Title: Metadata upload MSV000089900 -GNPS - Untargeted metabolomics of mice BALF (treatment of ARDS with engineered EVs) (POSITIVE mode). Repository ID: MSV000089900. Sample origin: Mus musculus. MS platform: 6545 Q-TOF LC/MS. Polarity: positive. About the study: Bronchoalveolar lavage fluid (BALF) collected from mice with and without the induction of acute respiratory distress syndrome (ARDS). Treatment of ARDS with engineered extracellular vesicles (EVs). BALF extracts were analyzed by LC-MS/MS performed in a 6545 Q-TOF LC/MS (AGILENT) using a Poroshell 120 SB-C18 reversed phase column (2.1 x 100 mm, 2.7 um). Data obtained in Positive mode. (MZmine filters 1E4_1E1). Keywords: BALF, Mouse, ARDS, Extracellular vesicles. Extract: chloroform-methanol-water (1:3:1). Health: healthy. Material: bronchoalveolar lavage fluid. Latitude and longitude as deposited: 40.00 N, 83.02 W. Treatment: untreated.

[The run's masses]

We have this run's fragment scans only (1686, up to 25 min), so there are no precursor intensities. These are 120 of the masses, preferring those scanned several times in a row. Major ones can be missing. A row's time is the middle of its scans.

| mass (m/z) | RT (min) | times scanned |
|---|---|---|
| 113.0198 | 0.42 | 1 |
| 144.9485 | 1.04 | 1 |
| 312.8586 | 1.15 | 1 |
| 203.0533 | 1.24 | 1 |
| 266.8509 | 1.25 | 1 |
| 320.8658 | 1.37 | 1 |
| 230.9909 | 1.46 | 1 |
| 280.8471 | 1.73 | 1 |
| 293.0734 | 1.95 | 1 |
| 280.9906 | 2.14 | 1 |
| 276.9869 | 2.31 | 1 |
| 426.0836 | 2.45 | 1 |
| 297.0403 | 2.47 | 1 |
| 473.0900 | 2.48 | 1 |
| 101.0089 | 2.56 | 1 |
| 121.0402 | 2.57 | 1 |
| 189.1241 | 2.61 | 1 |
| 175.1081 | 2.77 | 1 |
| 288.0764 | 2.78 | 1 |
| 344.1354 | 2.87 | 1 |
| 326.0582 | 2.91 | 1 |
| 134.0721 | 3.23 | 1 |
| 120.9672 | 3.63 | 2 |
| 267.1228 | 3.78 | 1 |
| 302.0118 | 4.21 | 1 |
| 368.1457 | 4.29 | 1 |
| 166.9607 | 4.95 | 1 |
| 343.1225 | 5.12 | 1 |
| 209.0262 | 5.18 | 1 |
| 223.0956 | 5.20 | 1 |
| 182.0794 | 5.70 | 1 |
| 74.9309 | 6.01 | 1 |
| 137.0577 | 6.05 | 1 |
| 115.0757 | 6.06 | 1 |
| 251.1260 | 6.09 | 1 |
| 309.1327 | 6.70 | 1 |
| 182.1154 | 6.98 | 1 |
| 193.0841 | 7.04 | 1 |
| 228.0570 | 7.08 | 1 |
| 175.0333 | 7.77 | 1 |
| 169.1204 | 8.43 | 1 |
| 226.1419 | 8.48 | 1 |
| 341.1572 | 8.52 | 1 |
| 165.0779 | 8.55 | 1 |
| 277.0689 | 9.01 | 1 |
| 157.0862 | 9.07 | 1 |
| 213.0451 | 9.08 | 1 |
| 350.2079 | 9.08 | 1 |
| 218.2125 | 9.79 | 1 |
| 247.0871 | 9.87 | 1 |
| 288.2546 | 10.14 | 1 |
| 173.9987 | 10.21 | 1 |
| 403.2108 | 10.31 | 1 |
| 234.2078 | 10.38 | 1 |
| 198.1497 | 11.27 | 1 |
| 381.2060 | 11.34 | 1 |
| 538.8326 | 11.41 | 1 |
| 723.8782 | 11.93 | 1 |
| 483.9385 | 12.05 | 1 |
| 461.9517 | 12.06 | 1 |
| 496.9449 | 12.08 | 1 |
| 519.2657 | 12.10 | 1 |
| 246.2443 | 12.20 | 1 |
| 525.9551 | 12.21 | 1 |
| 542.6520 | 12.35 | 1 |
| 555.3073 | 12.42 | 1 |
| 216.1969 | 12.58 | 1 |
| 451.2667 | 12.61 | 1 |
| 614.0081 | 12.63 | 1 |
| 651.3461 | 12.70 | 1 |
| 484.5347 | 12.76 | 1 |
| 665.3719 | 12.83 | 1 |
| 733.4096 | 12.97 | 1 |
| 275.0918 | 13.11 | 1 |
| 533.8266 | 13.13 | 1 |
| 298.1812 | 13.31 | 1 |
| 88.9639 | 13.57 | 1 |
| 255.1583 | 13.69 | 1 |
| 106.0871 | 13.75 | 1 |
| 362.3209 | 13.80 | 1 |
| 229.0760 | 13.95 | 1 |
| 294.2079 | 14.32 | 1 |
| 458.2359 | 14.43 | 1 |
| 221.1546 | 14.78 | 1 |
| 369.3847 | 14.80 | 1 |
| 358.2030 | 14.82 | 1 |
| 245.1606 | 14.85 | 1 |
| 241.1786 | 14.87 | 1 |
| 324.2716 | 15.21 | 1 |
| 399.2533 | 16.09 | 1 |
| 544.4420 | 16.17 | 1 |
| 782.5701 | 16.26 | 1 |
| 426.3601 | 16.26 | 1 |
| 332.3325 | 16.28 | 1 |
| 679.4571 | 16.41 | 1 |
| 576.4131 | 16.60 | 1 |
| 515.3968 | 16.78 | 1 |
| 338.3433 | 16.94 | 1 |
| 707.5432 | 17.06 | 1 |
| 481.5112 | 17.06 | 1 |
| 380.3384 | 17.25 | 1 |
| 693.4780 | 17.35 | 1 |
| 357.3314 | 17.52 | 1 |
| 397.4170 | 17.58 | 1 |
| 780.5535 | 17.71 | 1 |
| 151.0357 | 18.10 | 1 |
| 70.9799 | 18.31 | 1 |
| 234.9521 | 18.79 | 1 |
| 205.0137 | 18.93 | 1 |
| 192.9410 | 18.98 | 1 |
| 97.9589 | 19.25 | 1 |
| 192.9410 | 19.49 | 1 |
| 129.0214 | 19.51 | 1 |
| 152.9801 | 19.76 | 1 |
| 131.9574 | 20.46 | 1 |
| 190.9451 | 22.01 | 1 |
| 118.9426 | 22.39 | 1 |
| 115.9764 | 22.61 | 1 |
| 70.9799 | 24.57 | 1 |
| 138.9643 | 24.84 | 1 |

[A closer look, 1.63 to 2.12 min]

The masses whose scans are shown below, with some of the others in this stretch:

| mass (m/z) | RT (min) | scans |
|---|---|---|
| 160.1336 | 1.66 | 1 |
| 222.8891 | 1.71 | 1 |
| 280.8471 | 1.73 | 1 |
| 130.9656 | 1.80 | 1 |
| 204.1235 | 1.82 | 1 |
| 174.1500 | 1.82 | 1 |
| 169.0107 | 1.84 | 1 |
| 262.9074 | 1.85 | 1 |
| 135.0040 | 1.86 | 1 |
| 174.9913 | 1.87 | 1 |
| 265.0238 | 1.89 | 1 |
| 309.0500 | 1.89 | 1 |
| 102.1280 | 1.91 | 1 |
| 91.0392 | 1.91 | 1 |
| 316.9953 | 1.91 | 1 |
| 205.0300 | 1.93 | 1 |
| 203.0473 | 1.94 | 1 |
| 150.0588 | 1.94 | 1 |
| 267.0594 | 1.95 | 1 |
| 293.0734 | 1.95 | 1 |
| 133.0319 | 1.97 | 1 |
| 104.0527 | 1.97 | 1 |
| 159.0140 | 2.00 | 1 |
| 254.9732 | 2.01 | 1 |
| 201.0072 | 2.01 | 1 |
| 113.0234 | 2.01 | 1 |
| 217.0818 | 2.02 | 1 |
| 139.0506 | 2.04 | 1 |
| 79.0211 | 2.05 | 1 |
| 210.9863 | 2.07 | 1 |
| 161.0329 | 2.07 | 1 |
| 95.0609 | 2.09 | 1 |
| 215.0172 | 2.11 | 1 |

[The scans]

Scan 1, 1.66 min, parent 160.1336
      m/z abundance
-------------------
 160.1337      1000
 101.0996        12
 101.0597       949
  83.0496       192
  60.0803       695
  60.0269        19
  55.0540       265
Composition C8H18NO2+; not identified further. (p = 1.00).
Peak formulas, by exact mass: m/z 55.0540 C4H7+ (loss of C4H11NO2) | m/z 60.0803 C3H10N+ (loss of C5H8O2) | m/z 83.0496 C5H7O+ | m/z 101.0597 C5H9O2+ (loss of C3H9N) | m/z 160.1337 C8H18NO2+ precursor

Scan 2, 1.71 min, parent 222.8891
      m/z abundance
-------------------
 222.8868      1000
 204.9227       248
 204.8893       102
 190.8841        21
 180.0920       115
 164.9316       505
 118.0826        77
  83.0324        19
Reads as inorganic or metal-containing ion. A better scan would help confirm this. (p = 0.78)

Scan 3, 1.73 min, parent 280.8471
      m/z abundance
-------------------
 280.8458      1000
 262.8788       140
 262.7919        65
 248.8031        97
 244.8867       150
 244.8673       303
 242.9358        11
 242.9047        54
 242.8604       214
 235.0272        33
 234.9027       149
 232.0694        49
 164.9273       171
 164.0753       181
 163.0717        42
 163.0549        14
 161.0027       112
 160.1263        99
Reads as inorganic or metal-containing ion. (p = 0.65)

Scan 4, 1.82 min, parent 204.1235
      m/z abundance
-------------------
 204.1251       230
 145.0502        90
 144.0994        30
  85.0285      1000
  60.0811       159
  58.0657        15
Composition C9H18NO4+; not identified further. (p = 1.00).
Peak formulas, by exact mass: m/z 60.0811 C3H10N+ (loss of C6H8O4) | m/z 85.0285 C4H5O2+ (loss of C5H13NO2) | m/z 145.0502 C6H9O4+ (loss of C3H9N) | m/z 204.1251 C9H18NO4+ precursor

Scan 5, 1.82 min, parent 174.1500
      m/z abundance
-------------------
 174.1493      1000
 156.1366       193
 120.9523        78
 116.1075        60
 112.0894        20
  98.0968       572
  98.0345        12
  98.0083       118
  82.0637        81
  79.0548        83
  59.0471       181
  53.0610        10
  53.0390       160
Composition C9H20NO2+; not identified further. (p = 0.93).
Peak formulas, by exact mass: m/z 53.0390 C4H5+ | m/z 79.0548 C6H7+ | m/z 98.0968 C6H12N+ (loss of C3H8O2) | m/z 116.1075 C6H14NO+ (loss of C3H6O) | m/z 174.1493 C9H20NO2+ precursor

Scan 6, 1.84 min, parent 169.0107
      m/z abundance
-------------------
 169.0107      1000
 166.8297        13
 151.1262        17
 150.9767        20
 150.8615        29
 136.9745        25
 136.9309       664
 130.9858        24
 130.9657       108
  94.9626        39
Reads as inorganic or metal-containing ion. (p = 0.65)

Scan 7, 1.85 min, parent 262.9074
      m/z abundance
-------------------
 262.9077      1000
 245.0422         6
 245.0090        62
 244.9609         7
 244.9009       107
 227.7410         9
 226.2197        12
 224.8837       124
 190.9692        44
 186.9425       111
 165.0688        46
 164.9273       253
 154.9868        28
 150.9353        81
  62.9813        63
Reads as inorganic or metal-containing ion. (p = 0.65)

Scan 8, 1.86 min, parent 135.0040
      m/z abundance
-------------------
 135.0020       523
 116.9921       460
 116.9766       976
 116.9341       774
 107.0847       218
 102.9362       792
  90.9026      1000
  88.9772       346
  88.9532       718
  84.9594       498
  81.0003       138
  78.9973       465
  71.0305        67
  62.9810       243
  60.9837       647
Reads as inorganic or metal-containing ion. (p = 0.65)

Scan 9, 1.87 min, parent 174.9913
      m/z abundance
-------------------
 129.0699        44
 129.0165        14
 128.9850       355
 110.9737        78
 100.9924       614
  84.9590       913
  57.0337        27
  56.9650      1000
Reads as inorganic or metal-containing ion. (p = 0.80)

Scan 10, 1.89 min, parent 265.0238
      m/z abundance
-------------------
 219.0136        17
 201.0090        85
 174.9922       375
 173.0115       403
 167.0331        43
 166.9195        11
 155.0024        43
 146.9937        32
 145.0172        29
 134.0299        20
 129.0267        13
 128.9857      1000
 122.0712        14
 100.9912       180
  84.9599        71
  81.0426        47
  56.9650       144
Likely calcium adduct ion: CaC7H13O8+. (p = 0.84)

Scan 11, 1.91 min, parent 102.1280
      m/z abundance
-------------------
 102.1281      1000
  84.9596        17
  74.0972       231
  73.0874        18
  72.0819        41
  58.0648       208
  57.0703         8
Likely Triethylamine, CCN(CC)CC (C6H15N, [M+H]+). (p = 0.77). Likely class: Organonitrogen compounds.
Structure candidates for C6H15N [M+H]+, most likely first: Triethylamine, CCN(CC)CC (0.77) | other (0.23)
Peak formulas, by exact mass: m/z 58.0648 C3H8N+ (loss of C3H8) | m/z 74.0972 C4H12N+ (loss of C2H4) | m/z 102.1281 C6H16N+ precursor

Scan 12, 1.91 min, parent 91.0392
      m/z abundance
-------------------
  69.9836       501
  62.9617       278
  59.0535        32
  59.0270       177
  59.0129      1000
C3H7O3+; most likely C3H6O3 as [M+H]+. No structure assigned. (p = 0.86).
Structure candidates for C3H6O3 [M+H]+, most likely first: Methoxyacetic acid, COCC(=O)O (0.28) | Dimethyl carbonate, COC(=O)OC (0.05) | 3-methoxyoxiran-2-ol, COC1OC1O (0.04) | other (0.63)
Peak formulas, by exact mass: m/z 59.0129 C2H3O2+ (loss of CH4O)

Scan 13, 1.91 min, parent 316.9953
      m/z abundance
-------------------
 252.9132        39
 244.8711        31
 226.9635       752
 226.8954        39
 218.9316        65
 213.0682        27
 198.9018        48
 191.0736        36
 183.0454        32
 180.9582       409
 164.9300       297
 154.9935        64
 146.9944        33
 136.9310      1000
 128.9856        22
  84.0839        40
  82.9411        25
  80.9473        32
Reads as inorganic or metal-containing ion. (p = 0.80)

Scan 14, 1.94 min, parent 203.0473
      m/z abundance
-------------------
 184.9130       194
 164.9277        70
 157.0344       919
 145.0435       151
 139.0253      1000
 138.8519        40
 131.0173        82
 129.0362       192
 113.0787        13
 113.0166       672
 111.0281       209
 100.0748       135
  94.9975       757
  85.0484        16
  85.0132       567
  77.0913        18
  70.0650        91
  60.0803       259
No annotation.

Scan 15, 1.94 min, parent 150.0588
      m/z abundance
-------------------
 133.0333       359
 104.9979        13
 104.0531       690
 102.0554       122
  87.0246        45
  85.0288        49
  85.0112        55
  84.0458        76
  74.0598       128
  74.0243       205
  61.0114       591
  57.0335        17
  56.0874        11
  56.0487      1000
[M+H]+, C5H11NO2S, CSCCC(N)C(=O)O, Methionine [level 2].
Peak formulas, by exact mass: m/z 56.0487 C3H6N+ (loss of C2H6O2S) | m/z 61.0114 C2H5S+ (loss of C3H7NO2) | m/z 74.0243 C2H4NO2+ (loss of C3H8S) | m/z 74.0598 C3H8NO+ (loss of C2H4OS) | m/z 85.0288 C4H5O2+ | m/z 102.0554 C4H8NO2+ (loss of CH4S) | m/z 104.0531 C4H10NS+ (loss of CH2O2)

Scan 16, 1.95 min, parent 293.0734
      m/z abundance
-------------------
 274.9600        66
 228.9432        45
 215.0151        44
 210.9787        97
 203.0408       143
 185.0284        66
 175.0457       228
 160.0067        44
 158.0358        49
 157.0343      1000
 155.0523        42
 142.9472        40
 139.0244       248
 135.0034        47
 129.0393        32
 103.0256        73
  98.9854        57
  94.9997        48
Formula candidates: C8H13N4O8+ 0.11.

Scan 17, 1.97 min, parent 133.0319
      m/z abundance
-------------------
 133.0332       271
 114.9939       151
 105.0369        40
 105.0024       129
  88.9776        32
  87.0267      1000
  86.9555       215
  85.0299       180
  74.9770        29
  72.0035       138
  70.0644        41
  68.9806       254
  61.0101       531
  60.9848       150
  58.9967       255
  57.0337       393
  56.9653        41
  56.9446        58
Comes out with scan 15, and together they fit one molecule, C5H11NO2S, as [M+H]+ there and [M+H-NH3]+ here. So this ion is probably C5H9O2S+.
Structure candidates, most likely first: 2-hydroxy-4-(methylthio)butanoate, CSCCC(O)C(=O)O as [M+H-H2O]+ (0.26) | 4-methylsulfanylbut-3-enoic acid, CSC=CCC(=O)O as [M+H]+ (0.06) | other (0.68)
Peak formulas, by exact mass: m/z 57.0337 C3H5O+ (loss of C2H4OS) | m/z 61.0101 C2H5S+ (loss of C3H4O2) | m/z 87.0267 C4H7S+ (loss of CH2O2) | m/z 133.0332 C5H9O2S+ precursor

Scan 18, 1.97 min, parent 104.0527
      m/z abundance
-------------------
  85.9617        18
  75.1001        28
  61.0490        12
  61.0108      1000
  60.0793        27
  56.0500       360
Composition C4H10NS+; not identified further. May be an in-source fragment. (p = 1.00).
Peak formulas, by exact mass: m/z 56.0500 C3H6N+ (loss of CH4S) | m/z 61.0108 C2H5S+ (loss of C2H5N)

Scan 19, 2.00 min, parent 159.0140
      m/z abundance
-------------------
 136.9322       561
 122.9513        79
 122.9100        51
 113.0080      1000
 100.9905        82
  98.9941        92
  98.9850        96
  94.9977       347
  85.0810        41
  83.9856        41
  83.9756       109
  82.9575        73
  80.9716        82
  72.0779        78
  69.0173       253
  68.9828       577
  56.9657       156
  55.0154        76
Precursor loses CH2O2 to 113.0080, CH2O2 + H2O to 94.9977.

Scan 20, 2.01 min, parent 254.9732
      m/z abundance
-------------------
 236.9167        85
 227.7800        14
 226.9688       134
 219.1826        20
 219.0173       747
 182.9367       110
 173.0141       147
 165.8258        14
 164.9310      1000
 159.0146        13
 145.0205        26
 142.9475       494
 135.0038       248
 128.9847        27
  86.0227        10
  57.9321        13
Reads as inorganic or metal-containing ion. (p = 0.80)

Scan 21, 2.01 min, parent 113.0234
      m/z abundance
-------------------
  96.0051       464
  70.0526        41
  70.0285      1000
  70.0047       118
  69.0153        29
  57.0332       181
Tentative composition C5H5O3+.

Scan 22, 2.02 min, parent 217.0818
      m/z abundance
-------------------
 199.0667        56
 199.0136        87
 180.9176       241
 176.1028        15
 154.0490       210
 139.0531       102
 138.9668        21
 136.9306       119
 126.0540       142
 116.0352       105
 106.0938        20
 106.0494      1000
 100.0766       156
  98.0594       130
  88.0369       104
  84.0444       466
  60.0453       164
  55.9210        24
Tentative composition C8H13N2O5+. This spectrum alone may not be enough to confirm it. (p = 0.61).
Structure candidates, most likely first: O=C1CCC(C(=O)NC(CO)C(=O)O)N1 as [M+H]+ (0.27) | H-glu-ser-oh, NC(CCC(=O)O)C(=O)NC(CO)C(=O)O as [M+H-H2O]+ (0.05) | other (0.68)
Peak formulas, by exact mass: m/z 60.0453 C2H6NO+ (loss of C6H7NO4) | m/z 84.0444 C4H6NO+ (loss of C4H7NO4) | m/z 98.0594 C5H8NO+ (loss of C3H5NO4) | m/z 100.0766 C5H10NO+ (loss of C3H3NO4) | m/z 106.0494 C3H8NO3+ (loss of C5H5NO2) | m/z 116.0352 C4H6NO3+ (loss of C4H7NO2)

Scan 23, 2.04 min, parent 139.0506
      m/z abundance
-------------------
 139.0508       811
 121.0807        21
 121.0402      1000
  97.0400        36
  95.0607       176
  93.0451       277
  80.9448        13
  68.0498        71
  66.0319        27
Putatively Urocanic acid (C6H6N2O2, [M+H]+): O=C(O)C=Cc1cnc[nH]1.
Peak formulas, by exact mass: m/z 68.0498 C4H6N+ (loss of C2HNO2) | m/z 93.0451 C5H5N2+ (loss of CH2O2) | m/z 95.0607 C5H7N2+ (loss of CO2) | m/z 97.0400 C4H5N2O+ (loss of C2H2O) | m/z 121.0402 C6H5N2O+ (loss of H2O) | m/z 139.0508 C6H7N2O2+ precursor

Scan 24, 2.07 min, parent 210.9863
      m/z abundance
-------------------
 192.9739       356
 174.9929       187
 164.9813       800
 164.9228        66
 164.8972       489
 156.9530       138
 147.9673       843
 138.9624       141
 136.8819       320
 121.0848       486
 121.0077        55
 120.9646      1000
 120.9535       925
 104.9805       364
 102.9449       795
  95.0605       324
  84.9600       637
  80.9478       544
Reads as inorganic or metal-containing ion. (p = 0.65)

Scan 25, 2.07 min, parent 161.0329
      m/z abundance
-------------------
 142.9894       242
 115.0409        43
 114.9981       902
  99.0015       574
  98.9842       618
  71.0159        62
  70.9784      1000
Elutes with scan 23, and together they fit one molecule, C6H6N2O2, as [M+H]+ there and [M+Na]+ here. So this ion is probably C6H6N2NaO2+.

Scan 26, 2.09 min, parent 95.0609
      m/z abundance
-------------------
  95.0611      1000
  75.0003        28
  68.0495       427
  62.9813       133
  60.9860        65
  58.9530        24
Composition C5H7N2+; not identified further. May be an in-source fragment. (p = 0.98).
Peak formulas, by exact mass: m/z 68.0495 C4H6N+ (loss of HCN) | m/z 95.0611 C5H7N2+ precursor

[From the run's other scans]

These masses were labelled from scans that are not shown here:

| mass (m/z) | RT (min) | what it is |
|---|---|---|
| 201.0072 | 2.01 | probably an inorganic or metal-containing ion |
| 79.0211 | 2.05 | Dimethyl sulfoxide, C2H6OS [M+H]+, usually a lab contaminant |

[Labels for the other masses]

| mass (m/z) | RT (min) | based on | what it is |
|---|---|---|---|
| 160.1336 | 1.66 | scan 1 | C8H18NO2+ |
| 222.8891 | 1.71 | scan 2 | probably an inorganic or metal-containing ion |
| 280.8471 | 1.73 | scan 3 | probably an inorganic or metal-containing ion |
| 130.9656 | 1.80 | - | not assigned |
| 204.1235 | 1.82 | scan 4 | C9H18NO4+ |
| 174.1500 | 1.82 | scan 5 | C9H20NO2+ |
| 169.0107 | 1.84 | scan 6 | probably an inorganic or metal-containing ion |
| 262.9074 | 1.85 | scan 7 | probably an inorganic or metal-containing ion |
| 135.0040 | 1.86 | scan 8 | probably an inorganic or metal-containing ion |
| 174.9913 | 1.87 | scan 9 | probably an inorganic or metal-containing ion |
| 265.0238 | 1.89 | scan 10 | probably a calcium adduct ion |
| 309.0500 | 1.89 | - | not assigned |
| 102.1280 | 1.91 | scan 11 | likely Triethylamine, C6H15N [M+H]+, usually a lab contaminant |
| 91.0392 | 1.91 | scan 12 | probably C3H6O3 [M+H]+ |
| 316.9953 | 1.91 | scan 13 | probably an inorganic or metal-containing ion |
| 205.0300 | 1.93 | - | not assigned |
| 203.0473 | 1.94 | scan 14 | not assigned |
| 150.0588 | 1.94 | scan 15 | putatively Methionine, C5H11NO2S [M+H]+ |
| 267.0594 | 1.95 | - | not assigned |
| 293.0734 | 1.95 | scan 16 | not assigned |
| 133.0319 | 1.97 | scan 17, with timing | probably [M+H-NH3]+ of the molecule that gives 150.0588 (putatively Methionine) |
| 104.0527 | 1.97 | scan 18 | C4H10NS+ |
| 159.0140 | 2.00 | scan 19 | not assigned |
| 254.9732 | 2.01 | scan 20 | probably an inorganic or metal-containing ion |
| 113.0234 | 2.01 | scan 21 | tentatively C5H5O3+ |
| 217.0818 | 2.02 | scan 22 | tentatively C8H13N2O5+ |
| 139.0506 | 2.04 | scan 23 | putatively Urocanic acid, C6H6N2O2 [M+H]+ |
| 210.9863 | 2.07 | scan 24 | probably an inorganic or metal-containing ion |
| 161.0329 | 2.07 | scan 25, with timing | probably [M+Na]+ of the molecule that gives 139.0506 (putatively Urocanic acid) |
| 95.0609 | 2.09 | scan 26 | C5H7N2+ |
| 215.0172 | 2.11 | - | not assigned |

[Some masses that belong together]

- At 1.94 min, 2 masses probably come from one molecule, putatively Methionine (C5H11NO2S): 150.0588 [M+H]+ and 133.0319 [M+H-NH3]+.
- At 2.04 min, 2 masses probably come from one molecule, putatively Urocanic acid (C6H6N2O2): 139.0506 [M+H]+ and 161.0329 [M+Na]+.